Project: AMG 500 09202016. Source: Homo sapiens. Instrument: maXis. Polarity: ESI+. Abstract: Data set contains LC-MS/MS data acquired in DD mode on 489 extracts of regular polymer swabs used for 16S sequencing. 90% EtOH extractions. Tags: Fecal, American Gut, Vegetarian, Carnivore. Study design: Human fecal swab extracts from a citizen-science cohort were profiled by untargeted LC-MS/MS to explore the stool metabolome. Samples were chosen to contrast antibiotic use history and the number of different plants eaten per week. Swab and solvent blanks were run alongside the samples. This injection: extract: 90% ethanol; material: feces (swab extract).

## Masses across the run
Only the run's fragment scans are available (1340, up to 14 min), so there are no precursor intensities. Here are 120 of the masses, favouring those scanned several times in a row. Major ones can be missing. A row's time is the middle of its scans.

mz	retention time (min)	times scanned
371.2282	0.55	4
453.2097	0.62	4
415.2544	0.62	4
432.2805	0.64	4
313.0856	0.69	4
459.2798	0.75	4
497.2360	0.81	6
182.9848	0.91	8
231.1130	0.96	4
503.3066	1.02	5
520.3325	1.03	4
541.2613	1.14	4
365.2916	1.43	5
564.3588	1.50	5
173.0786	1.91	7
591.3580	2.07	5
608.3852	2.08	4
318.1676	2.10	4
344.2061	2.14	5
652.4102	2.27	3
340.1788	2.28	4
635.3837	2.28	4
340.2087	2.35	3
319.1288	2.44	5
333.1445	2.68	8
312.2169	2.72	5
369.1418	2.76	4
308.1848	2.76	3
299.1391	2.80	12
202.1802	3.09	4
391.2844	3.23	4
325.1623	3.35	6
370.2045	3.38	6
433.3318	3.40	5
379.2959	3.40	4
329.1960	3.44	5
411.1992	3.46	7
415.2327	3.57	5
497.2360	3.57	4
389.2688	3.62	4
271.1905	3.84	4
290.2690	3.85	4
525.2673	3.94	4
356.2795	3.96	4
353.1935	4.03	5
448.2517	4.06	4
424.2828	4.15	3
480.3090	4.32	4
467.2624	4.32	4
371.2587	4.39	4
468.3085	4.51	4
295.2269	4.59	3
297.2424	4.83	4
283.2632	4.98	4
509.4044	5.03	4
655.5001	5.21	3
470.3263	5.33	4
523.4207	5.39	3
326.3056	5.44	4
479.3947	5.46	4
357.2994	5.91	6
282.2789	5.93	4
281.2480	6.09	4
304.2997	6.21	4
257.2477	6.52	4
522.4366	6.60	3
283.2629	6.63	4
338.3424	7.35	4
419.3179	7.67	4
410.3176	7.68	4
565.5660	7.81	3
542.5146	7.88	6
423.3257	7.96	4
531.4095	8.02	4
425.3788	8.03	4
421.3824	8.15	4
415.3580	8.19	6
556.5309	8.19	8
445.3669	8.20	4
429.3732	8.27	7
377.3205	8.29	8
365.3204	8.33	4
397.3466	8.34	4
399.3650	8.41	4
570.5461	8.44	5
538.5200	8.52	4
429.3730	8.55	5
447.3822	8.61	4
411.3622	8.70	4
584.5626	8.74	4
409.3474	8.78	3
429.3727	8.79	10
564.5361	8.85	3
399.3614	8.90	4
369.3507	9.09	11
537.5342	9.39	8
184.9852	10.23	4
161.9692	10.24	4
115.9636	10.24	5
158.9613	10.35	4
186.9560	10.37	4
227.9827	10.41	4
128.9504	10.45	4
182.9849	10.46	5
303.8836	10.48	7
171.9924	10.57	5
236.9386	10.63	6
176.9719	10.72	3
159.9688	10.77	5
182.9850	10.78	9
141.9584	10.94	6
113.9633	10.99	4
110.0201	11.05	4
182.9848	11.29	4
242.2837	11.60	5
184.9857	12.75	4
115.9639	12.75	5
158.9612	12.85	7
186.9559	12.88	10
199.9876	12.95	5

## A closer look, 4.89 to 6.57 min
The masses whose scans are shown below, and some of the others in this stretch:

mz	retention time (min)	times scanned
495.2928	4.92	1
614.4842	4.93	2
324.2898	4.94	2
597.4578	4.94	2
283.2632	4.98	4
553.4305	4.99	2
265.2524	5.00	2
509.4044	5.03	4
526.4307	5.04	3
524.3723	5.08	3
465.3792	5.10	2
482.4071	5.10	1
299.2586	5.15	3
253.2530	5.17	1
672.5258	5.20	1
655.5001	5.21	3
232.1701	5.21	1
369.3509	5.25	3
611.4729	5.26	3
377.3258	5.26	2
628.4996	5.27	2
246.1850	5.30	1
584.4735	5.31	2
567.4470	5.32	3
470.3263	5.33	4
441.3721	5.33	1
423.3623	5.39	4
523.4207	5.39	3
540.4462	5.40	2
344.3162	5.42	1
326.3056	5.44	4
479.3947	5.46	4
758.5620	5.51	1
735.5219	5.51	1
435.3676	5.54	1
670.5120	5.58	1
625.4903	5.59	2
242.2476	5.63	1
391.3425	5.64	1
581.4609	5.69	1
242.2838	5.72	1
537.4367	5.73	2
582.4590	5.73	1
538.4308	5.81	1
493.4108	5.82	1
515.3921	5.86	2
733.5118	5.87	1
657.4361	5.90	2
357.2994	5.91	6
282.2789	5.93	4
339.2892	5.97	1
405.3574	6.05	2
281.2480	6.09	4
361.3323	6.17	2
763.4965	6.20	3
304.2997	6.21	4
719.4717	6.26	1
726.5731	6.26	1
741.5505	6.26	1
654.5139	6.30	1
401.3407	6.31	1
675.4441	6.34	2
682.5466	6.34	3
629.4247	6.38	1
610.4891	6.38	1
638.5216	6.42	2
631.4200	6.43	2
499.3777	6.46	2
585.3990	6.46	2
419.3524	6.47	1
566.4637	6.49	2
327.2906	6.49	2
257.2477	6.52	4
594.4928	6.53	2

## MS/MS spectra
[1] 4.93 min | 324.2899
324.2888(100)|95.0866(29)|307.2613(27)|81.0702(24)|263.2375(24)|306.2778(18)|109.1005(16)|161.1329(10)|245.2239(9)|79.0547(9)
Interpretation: Ion formula C20H38NO2+; adduct and structure open. Confidence 1.00. Class: Organonitrogen compounds.
Annotated peaks:
- 324.2888: precursor
- 307.2613: C20H35O2+
- 306.2778: C20H36NO+
- 263.2375: C18H31O+
- 161.1329: C12H17+
- 109.1005: C8H13+
- 81.0702: C6H9+
- 79.0547: C6H7+

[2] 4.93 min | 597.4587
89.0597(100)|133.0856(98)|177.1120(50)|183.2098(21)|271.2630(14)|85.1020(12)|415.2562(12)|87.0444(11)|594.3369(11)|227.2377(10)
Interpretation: Ion C31H65O10+, likely [M+H]+ of C31H64O10; structure open. Confidence 0.81. Class: Organooxygen compounds.
Annotated peaks:
- 271.2630: C17H35O2+
- 183.2098: C13H27+
- 177.1120: C8H17O4+
- 133.0856: C6H13O3+
- 89.0597: C4H9O2+
- 87.0444: C4H7O2+
Chance of each structure for C31H64O10 [M+H]+:
- 0.35 CCCCCCCCCCCCCOCCOCCOCCOCCOCCOCCOCCOCCOCCO
- 0.04 CCCCCCCCCCC(C)COCCOCCOCCOCCOCCOCCOCCOCCOCCO
- 0.04 CC(C)CCCCCCCCCCOCCOCCOCCOCCOCCOCCOCCOCCOCCO
- 0.03 CCCCCCCC(CCCCC)OCCOCCOCCOCCOCCOCCOCCOCCOCCO
- 0.54 something else

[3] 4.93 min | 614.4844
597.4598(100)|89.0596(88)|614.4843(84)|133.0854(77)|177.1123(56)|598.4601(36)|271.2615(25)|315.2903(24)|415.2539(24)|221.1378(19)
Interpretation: Elutes with scan 2, and the two masses fit one molecule, C31H64O10, as [M+H]+ there and [M+NH4]+ here. That would make the ion C31H68NO10+.
Annotated peaks:
- 614.4843: precursor
- 415.2539: C18H39O10+
- 315.2903: C19H39O3+
- 271.2615: C17H35O2+
- 221.1378: C10H21O5+
- 177.1123: C8H17O4+
- 133.0854: C6H13O3+
- 89.0596: C4H9O2+

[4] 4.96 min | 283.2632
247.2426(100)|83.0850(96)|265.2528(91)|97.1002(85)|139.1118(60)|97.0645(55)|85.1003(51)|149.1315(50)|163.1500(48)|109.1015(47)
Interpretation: Ion formula C18H35O2+; adduct and structure open. Confidence 1.00.
Annotated peaks:
- 265.2528: C18H33O+
- 247.2426: C18H31+
- 149.1315: C11H17+
- 139.1118: C9H15O+
- 109.1015: C8H13+
- 97.1002: C7H13+
- 97.0645: C6H9O+
- 85.1003: C6H13+
- 83.0850: C6H11+

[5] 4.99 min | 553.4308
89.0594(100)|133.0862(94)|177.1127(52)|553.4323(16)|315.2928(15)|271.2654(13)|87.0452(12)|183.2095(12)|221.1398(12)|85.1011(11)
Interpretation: Ion C29H61O9+, likely [M+H]+ of C29H60O9; structure open. Confidence 0.91. Class: Organooxygen compounds. A better scan would help confirm this.
Annotated peaks:
- 553.4323: precursor
- 183.2095: C13H27+
- 177.1127: C8H17O4+
- 133.0862: C6H13O3+
- 89.0594: C4H9O2+
- 85.1011: C6H13+
Chance of each structure for C29H60O9 [M+H]+:
- 0.32 CCCCCCCCCCCCCOCCOCCOCCOCCOCCOCCOCCOCCO
- 0.04 CC(C)CCCCCCCCCCOCCOCCOCCOCCOCCOCCOCCOCCO
- 0.64 something else

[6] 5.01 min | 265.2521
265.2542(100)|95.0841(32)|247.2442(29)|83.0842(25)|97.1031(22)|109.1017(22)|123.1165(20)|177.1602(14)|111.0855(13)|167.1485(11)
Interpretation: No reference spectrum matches. No confident formula. By mass alone: 123.1165 C9H15+, 109.1017 C8H13+.

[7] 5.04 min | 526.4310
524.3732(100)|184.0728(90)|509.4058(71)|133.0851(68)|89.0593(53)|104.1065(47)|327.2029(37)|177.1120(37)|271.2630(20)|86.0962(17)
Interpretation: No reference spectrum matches. No confident formula. Mass differences fit NH3 to 509.4058. By mass alone: 104.1065 C5H14NO+, 89.0593 C4H9O2+, 86.0962 C5H12N+. Possible markers: 104.1065 (choline), 89.0593 (polyethylene glycol unit).

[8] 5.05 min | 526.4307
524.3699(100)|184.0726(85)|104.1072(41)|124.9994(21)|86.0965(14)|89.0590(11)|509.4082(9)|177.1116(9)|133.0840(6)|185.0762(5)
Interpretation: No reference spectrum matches. No confident formula. By mass alone: 104.1072 C5H14NO+, 89.0590 C4H9O2+, 86.0965 C5H12N+. Possible markers: 104.1072 (choline).

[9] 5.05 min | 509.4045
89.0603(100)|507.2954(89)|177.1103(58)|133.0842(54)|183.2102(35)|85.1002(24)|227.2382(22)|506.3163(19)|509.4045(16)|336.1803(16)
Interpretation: Best ion formula, uncertain: C27H57O8+.

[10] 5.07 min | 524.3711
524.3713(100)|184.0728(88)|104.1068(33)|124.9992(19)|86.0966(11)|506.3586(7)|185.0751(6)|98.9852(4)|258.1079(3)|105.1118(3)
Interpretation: Level 3: LPC 18:0 | C26H54NO7P | [M+H]+. The spectrum gives chain length, not branching or attachment site.
Annotated peaks:
- 524.3713: precursor
- 506.3586: C26H53NO6P+
- 184.0728: C5H15NO4P+
- 124.9992: C2H6O4P+
- 104.1068: C5H14NO+
- 86.0966: C5H12N+

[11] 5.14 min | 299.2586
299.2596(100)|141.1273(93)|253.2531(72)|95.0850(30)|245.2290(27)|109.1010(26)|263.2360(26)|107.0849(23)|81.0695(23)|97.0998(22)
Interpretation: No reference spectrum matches. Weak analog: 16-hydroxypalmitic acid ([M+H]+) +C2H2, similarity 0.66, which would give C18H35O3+. Formula candidates: C18H35O3+, score 0.79. Under C18H35O3+: assigned ions: 263.2360 C18H31O+, 253.2531 C17H33O+, 141.1273 C9H17O+, 109.1010 C8H13+, 107.0849 C8H11+, 95.0850 C7H11+, 81.0695 C6H9+. Mass differences fit 2 H2O to 263.2360, CH2O2 to 253.2531.

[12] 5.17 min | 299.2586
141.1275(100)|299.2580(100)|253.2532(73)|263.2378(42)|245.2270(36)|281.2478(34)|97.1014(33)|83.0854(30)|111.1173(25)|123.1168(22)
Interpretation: Ion C18H35O3+, likely [M+H]+ of C18H34O3; structure open. Confidence 0.89. Class: Fatty Acyls.
Annotated peaks:
- 299.2580: precursor
- 281.2478: C18H33O2+
- 253.2532: C17H33O+
- 245.2270: C18H29+
- 141.1275: C9H17O+
- 123.1168: C9H15+
- 111.1173: C8H15+
- 97.1014: C7H13+
- 83.0854: C6H11+
Chance of each structure for C18H34O3 [M+H]+:
- 0.26 10-Oxooctadecanoic acid, CCCCCCCCC(=O)CCCCCCCCC(=O)O
- 0.05 FA 18:1+1O, CCCCCCCCC1OC1CCCCCCCC(=O)O
- 0.69 something else

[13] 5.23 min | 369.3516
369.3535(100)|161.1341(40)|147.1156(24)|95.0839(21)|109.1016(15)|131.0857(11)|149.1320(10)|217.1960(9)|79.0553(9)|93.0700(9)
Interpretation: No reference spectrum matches. No confident formula. By mass alone: 149.1320 C11H17+, 147.1156 C11H15+, 131.0857 C10H11+, 109.1016 C8H13+, 93.0700 C7H9+.

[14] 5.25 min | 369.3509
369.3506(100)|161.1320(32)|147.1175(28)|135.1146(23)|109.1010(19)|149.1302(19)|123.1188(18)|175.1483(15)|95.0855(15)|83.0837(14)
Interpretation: Ion formula C27H45+; adduct and structure open. A better scan would help confirm this.

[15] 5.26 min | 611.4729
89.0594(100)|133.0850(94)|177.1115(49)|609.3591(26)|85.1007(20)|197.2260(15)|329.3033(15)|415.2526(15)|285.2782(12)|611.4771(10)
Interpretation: Tentatively CCCCCCCCCCCCCCOCCOCCOCCOCCOCCOCCOCCOCCOCCO or a related isomer (C32H66O10, [M+H]+). Confidence 0.51. Class: Organooxygen compounds.
Annotated peaks:
- 611.4771: precursor
- 415.2526: C18H39O10+
- 329.3033: C20H41O3+
- 285.2782: C18H37O2+
- 197.2260: C14H29+
- 177.1115: C8H17O4+
- 133.0850: C6H13O3+
- 89.0594: C4H9O2+
- 85.1007: C6H13+
Chance of each structure for C32H66O10 [M+H]+:
- 0.40 CCCCCCCCCCCCCCOCCOCCOCCOCCOCCOCCOCCOCCOCCO
- 0.60 something else

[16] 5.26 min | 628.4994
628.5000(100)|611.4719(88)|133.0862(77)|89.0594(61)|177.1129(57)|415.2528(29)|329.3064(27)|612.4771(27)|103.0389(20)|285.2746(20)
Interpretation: Appears at about the same time as scan 15, and together they fit one molecule, C32H66O10, as [M+H]+ there and [M+NH4]+ here. The ion is then C32H70NO10+.
Annotated peaks:
- 628.5000: precursor
- 611.4719: C32H67O10+
- 415.2528: C18H39O10+
- 329.3064: C23H39N+•
- 133.0862: C6H13O3+
- 103.0389: C4H7O3+
- 89.0594: C4H9O2+

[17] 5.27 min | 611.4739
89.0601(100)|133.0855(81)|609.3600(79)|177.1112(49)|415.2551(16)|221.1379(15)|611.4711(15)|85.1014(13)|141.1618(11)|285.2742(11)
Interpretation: Tentatively CCCCCCCCCCCCCCOCCOCCOCCOCCOCCOCCOCCOCCOCCO or a related isomer (C32H66O10, [M+H]+). Confidence 0.51. Class: Organooxygen compounds.
Annotated peaks:
- 611.4711: precursor
- 221.1379: C10H21O5+
- 177.1112: C8H17O4+
- 133.0855: C6H13O3+
- 89.0601: C4H9O2+
- 85.1014: C6H13+
Chance of each structure for C32H66O10 [M+H]+:
- 0.40 CCCCCCCCCCCCCCOCCOCCOCCOCCOCCOCCOCCOCCOCCO
- 0.60 something else

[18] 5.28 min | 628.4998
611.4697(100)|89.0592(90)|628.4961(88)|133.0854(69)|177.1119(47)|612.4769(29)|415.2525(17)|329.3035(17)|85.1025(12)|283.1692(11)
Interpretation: Comes out with scan 15, and the two masses fit one molecule, C32H66O10, as [M+H]+ there and [M+NH4]+ here. Tentatively CCCCCCCCCCCCCCOCCOCCOCCOCCOCCOCCOCCOCCOCCO or a related isomer (C32H66O10, [M+NH4]+). Confidence 0.52. Class: Organooxygen compounds.
Annotated peaks:
- 628.4961: precursor
- 611.4697: C32H67O10+
- 415.2525: C18H39O10+
- 329.3035: C20H41O3+
- 283.1692: C19H23O2+
- 177.1119: C8H17O4+
- 133.0854: C6H13O3+
- 89.0592: C4H9O2+
Chance of each structure for C32H66O10 [M+NH4]+:
- 0.44 CCCCCCCCCCCCCCOCCOCCOCCOCCOCCOCCOCCOCCOCCO
- 0.56 something else

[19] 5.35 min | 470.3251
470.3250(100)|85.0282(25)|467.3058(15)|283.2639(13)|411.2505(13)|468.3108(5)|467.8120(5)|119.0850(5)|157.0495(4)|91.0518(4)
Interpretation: Ion formula C29H44NO4+; adduct and structure open. Confidence 0.96. Class: Fatty Acyls.
Annotated peaks:
- 470.3250: precursor
- 411.2505: C26H35O4+
- 283.2639: C18H35O2+
- 157.0495: C7H9O4+
- 119.0850: C9H11+
- 85.0282: C4H5O2+

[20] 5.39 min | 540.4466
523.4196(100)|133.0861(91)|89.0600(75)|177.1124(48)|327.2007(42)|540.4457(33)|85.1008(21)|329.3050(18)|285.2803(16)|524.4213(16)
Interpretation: Tentatively CCCCCCCCCCCCCCOCCOCCOCCOCCOCCOCCOCCO or a related isomer (C28H58O8, [M+NH4]+). Confidence 0.50. Class: Organooxygen compounds.
Annotated peaks:
- 540.4457: precursor
- 523.4196: C28H59O8+
- 327.2007: C14H31O8+
- 85.1008: C6H13+

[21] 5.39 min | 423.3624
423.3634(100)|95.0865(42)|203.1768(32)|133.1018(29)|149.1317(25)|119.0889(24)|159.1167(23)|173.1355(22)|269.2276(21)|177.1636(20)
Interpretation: Best ion formula, uncertain: C30H47O+.

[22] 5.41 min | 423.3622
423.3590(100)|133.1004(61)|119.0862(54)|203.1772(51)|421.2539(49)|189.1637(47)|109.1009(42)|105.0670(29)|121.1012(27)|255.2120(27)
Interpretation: Ion formula C30H47O+; adduct and structure open. Much of the strong signal is not assigned to this ion.

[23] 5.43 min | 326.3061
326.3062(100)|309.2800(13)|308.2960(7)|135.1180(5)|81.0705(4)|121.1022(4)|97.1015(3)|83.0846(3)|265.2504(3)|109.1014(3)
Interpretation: Ion formula C20H40NO2+; adduct and structure open. A better scan would help confirm this.

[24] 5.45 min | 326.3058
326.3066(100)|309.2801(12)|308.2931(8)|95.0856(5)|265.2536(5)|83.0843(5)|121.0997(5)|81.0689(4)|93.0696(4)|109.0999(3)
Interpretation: Ion formula C20H40NO2+; adduct and structure open. A better scan would help confirm this.

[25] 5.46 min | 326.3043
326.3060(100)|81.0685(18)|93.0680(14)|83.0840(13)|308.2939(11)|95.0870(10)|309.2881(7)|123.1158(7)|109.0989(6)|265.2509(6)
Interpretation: Ion formula C20H40NO2+; adduct and structure open.

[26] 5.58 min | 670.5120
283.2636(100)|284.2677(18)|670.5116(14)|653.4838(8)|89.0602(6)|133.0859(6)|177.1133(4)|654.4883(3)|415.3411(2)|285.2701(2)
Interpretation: Ion C34H72NO11+, likely [M+NH4]+ of C34H68O11; structure open. Confidence 0.98. Class: Fatty Acyls.
Annotated peaks:
- 670.5116: precursor
- 653.4838: C34H69O11+
- 283.2636: C18H35O2+
- 133.0859: C6H13O3+
- 89.0602: C4H9O2+
Chance of each structure for C34H68O11 [M+NH4]+:
- 0.62 CCCCCCCCCCCCCCCC(=O)OCCOCCOCCOCCOCCOCCOCCOCCOCCO
- 0.38 something else

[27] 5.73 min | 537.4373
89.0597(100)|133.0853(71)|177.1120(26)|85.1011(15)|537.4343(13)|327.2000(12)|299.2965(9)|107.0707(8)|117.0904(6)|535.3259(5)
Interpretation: Ion C29H61O8+, likely [M+H]+ of C29H60O8; structure open. Confidence 0.98. Class: Organooxygen compounds.
Annotated peaks:
- 537.4343: precursor
- 327.2000: C14H31O8+
- 117.0904: C6H13O2+
- 107.0707: C4H11O3+
- 85.1011: C6H13+
Chance of each structure for C29H60O8 [M+H]+:
- 0.37 CCCCCCCCCCCCCCCOCCOCCOCCOCCOCCOCCOCCO
- 0.03 CC(C)CCCC(C)CCCC(C)CCOCCOCCOCCOCCOCCOCCOCCO
- 0.60 something else

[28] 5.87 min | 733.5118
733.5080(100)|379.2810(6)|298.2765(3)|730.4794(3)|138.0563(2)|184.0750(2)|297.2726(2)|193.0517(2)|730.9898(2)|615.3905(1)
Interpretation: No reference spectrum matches. No confident formula.

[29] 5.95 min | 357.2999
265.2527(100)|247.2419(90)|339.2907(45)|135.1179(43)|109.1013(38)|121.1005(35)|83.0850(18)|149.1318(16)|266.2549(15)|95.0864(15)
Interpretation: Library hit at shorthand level: MG 18:1 | C21H40O4 | [M+H]+. Double-bond position and branching are not determined. Class: monoacylglycerol.
Annotated peaks:
- 265.2527: C18H33O+
- 247.2419: C18H31+
- 149.1318: C11H17+
- 121.1005: C9H13+
- 109.1013: C8H13+
- 83.0850: C6H11+

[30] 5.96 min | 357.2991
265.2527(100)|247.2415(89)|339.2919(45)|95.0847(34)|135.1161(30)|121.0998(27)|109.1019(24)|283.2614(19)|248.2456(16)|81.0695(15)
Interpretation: Lipid MG 18:1 (C21H40O4, [M+H]+), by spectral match. Class: monoacylglycerol.
Annotated peaks:
- 283.2614: C18H35O2+
- 265.2527: C18H33O+
- 247.2415: C18H31+
- 135.1161: C10H15+
- 109.1019: C8H13+
- 95.0847: C7H11+
- 81.0695: C6H9+

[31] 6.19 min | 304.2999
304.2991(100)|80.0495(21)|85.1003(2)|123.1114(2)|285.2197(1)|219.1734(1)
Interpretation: Ion formula C21H38N+; adduct and structure open. Confidence 1.00. Class: Pyridines and derivatives.
Annotated peaks:
- 304.2991: precursor
- 85.1003: C6H13+
- 80.0495: C5H6N+

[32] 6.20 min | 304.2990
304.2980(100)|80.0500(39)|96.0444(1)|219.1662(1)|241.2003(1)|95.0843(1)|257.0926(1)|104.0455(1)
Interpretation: Ion formula C21H38N+; adduct and structure open. Confidence 1.00. Class: Pyridines and derivatives.
Annotated peaks:
- 304.2980: precursor
- 80.0500: C5H6N+

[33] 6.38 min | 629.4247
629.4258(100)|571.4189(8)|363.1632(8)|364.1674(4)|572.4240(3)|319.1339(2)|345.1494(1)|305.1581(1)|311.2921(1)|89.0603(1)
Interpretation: Ion C32H62NaO10+, likely [M+Na]+ of C32H62O10; structure open. Confidence 0.93. Class: Carboxylic acids and derivatives.
Annotated peaks:
- 629.4258: precursor
- 319.1339: C12H24NaO8+
- 311.2921: C20H39O2+
- 305.1581: C14H25O7+
- 89.0603: C4H9O2+
Chance of each structure for C32H62O10 [M+Na]+:
- 0.51 CCCCCCCCCCCCCCCCCC(=O)OCCOCCOCCOCCOCCOCCOCC(=O)O
- 0.49 something else

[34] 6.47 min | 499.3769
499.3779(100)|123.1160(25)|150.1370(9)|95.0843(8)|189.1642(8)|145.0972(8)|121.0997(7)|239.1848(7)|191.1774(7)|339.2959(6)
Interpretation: Best ion formula, uncertain: C32H51O4+.

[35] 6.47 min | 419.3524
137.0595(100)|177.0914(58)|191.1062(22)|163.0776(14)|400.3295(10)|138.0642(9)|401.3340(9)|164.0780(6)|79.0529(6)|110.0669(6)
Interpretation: Best ion formula, uncertain: C27H47O3+. Another ion of the same compound would help confirm this. Confidence 0.69.
Annotated peaks:
- 191.1062: C12H15O2+
- 177.0914: C11H13O2+
- 137.0595: C8H9O2+

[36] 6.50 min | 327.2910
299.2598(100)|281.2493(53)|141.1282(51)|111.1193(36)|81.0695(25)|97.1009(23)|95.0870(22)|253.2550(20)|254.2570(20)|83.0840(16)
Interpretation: Best ion formula, uncertain: C20H39O3+. A better scan would help confirm this.

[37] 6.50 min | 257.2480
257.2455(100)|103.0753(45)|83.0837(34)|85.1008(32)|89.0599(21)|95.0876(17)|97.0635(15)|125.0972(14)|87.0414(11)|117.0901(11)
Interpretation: Ion C16H33O2+, likely [M+H]+ of C16H32O2; structure open.

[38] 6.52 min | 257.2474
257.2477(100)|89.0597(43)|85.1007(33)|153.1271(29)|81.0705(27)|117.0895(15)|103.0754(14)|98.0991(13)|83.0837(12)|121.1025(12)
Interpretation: Ion C16H33O2+, likely [M+H]+ of C16H32O2; structure open.

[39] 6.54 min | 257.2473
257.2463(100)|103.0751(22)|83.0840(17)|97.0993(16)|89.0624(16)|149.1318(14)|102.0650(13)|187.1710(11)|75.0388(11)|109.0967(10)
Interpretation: Ion C16H33O2+, likely [M+H]+ of C16H32O2; structure open.

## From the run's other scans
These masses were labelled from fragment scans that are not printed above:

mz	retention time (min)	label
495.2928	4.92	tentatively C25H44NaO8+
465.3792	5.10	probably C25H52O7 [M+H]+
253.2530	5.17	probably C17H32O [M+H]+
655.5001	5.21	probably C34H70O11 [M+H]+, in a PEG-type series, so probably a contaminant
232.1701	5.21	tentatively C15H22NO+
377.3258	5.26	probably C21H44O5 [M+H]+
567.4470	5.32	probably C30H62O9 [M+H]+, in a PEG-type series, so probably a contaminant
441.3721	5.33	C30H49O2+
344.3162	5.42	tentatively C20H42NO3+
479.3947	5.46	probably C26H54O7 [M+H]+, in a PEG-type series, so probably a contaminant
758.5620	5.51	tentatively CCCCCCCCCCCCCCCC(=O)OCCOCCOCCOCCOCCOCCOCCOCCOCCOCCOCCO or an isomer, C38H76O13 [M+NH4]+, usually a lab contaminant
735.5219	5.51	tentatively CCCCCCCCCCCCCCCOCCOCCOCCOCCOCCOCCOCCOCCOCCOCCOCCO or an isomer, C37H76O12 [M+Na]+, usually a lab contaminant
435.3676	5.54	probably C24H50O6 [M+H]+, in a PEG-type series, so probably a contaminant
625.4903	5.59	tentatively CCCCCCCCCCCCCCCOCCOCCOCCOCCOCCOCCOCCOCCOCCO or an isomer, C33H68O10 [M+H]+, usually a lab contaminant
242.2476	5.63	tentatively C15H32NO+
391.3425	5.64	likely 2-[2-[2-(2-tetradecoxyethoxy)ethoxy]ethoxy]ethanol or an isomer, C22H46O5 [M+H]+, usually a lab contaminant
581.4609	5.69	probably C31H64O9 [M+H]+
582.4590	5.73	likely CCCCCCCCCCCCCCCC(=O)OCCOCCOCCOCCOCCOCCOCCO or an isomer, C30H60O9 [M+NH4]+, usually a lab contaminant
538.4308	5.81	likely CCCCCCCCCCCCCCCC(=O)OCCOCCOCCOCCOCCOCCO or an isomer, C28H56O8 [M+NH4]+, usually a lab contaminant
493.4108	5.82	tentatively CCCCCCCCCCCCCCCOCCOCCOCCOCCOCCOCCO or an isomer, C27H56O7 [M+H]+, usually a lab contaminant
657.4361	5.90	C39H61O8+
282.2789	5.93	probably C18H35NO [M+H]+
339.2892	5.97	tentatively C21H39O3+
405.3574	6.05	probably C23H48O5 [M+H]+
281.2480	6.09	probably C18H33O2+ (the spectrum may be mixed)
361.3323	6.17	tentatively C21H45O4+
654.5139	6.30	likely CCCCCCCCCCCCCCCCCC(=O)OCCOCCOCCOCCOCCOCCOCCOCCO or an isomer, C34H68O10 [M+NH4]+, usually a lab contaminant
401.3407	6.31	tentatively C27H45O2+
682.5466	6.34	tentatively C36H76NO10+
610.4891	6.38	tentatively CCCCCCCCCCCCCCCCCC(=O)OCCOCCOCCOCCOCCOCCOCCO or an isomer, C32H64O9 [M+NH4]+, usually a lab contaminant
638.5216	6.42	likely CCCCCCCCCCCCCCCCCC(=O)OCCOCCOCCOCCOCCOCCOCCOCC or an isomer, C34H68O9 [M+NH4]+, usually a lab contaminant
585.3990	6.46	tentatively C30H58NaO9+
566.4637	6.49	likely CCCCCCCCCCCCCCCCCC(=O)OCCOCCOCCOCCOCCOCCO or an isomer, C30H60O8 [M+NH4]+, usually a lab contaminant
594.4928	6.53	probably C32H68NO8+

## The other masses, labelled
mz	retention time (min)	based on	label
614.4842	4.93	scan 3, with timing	probably [M+NH4]+ of the molecule that gives 597.4578 (C31H64O10)
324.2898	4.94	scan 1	C20H38NO2+
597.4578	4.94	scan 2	probably C31H64O10 [M+H]+
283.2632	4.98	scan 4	C18H35O2+
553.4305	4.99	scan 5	probably C29H60O9 [M+H]+
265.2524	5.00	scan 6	unknown
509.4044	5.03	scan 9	tentatively C27H57O8+
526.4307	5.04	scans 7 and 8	unknown
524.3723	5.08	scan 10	LPC 18:0, C26H54NO7P [M+H]+
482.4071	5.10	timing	probably [M+NH4]+ of the molecule that gives 465.3792 (C25H52O7)
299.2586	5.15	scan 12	probably C18H34O3 [M+H]+
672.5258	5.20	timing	probably [M+NH4]+ of the molecule that gives 655.5001 (C34H70O11), in a PEG-type series, so probably a contaminant
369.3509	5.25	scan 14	probably C27H45+
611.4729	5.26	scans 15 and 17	tentatively CCCCCCCCCCCCCCOCCOCCOCCOCCOCCOCCOCCOCCOCCO or an isomer, C32H66O10 [M+H]+, usually a lab contaminant
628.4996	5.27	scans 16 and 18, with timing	probably [M+NH4]+ of the molecule that gives 611.4729 (tentatively CCCCCCCCCCCCCCOCCOCCOCCOCCOCCOCCOCCOCCOCCO or an isomer), usually a lab contaminant
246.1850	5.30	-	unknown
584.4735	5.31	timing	probably [M+NH4]+ of the molecule that gives 567.4470 (C30H62O9), in a PEG-type series, so probably a contaminant
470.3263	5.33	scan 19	C29H44NO4+
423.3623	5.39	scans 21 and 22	tentatively C30H47O+
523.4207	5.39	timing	probably [M+H]+ of the molecule that gives 540.4462 (tentatively CCCCCCCCCCCCCCOCCOCCOCCOCCOCCOCCOCCO or an isomer), usually a lab contaminant
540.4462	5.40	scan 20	tentatively CCCCCCCCCCCCCCOCCOCCOCCOCCOCCOCCOCCO or an isomer, C28H58O8 [M+NH4]+, usually a lab contaminant
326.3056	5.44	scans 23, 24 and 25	probably C20H40NO2+
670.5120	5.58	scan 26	probably C34H68O11 [M+NH4]+
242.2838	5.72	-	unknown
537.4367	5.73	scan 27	probably C29H60O8 [M+H]+
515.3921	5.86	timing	probably [M+Na]+ of the molecule that gives 493.4108 (tentatively CCCCCCCCCCCCCCCOCCOCCOCCOCCOCCOCCO or an isomer), usually a lab contaminant
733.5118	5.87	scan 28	unknown
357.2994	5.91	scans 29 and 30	putatively MG 18:1, C21H40O4 [M+H]+
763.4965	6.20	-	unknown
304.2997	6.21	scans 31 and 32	C21H38N+
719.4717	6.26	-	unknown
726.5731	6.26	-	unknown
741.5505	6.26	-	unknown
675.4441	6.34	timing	probably [M+K]+ of the molecule that gives 654.5139 (C34H68O10), usually a lab contaminant
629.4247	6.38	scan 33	probably C32H62O10 [M+Na]+
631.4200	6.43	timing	probably [M+K]+ of the molecule that gives 610.4891 (tentatively CCCCCCCCCCCCCCCCCC(=O)OCCOCCOCCOCCOCCOCCOCCO or an isomer), usually a lab contaminant
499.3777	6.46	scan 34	tentatively C32H51O4+
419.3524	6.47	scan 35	tentatively C27H47O3+
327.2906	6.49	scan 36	tentatively C20H39O3+
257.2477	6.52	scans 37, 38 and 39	probably C16H32O2 [M+H]+

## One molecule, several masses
- At 4.94 min, 2 masses probably come from one molecule, C31H64O10: 597.4578 [M+H]+ and 614.4842 [M+NH4]+.
- At 5.10 min, 2 masses probably come from one molecule, C25H52O7: 465.3792 [M+H]+ and 482.4071 [M+NH4]+.
- At 5.21 min, 2 masses probably come from one molecule, C34H70O11, in a PEG-type series, so probably a contaminant: 655.5001 [M+H]+ and 672.5258 [M+NH4]+.
- At 5.26 min, 2 masses probably come from one molecule, tentatively CCCCCCCCCCCCCCOCCOCCOCCOCCOCCOCCOCCOCCOCCO or an isomer (C32H66O10), usually a lab contaminant: 611.4729 [M+H]+ and 628.4996 [M+NH4]+.
- At 5.32 min, 2 masses probably come from one molecule, C30H62O9, in a PEG-type series, so probably a contaminant: 567.4470 [M+H]+ and 584.4735 [M+NH4]+.
- At 5.40 min, 2 masses probably come from one molecule, tentatively CCCCCCCCCCCCCCOCCOCCOCCOCCOCCOCCOCCO or an isomer (C28H58O8), usually a lab contaminant: 540.4462 [M+NH4]+ and 523.4207 [M+H]+.
- At 5.82 min, 2 masses probably come from one molecule, tentatively CCCCCCCCCCCCCCCOCCOCCOCCOCCOCCOCCO or an isomer (C27H56O7), usually a lab contaminant: 493.4108 [M+H]+ and 515.3921 [M+Na]+.
- At 6.30 min, 2 masses probably come from one molecule, likely CCCCCCCCCCCCCCCCCC(=O)OCCOCCOCCOCCOCCOCCOCCOCCO or an isomer (C34H68O10), usually a lab contaminant: 654.5139 [M+NH4]+ and 675.4441 [M+K]+.
- At 6.38 min, 2 masses probably come from one molecule, tentatively CCCCCCCCCCCCCCCCCC(=O)OCCOCCOCCOCCOCCOCCOCCO or an isomer (C32H64O9), usually a lab contaminant: 610.4891 [M+NH4]+ and 631.4200 [M+K]+.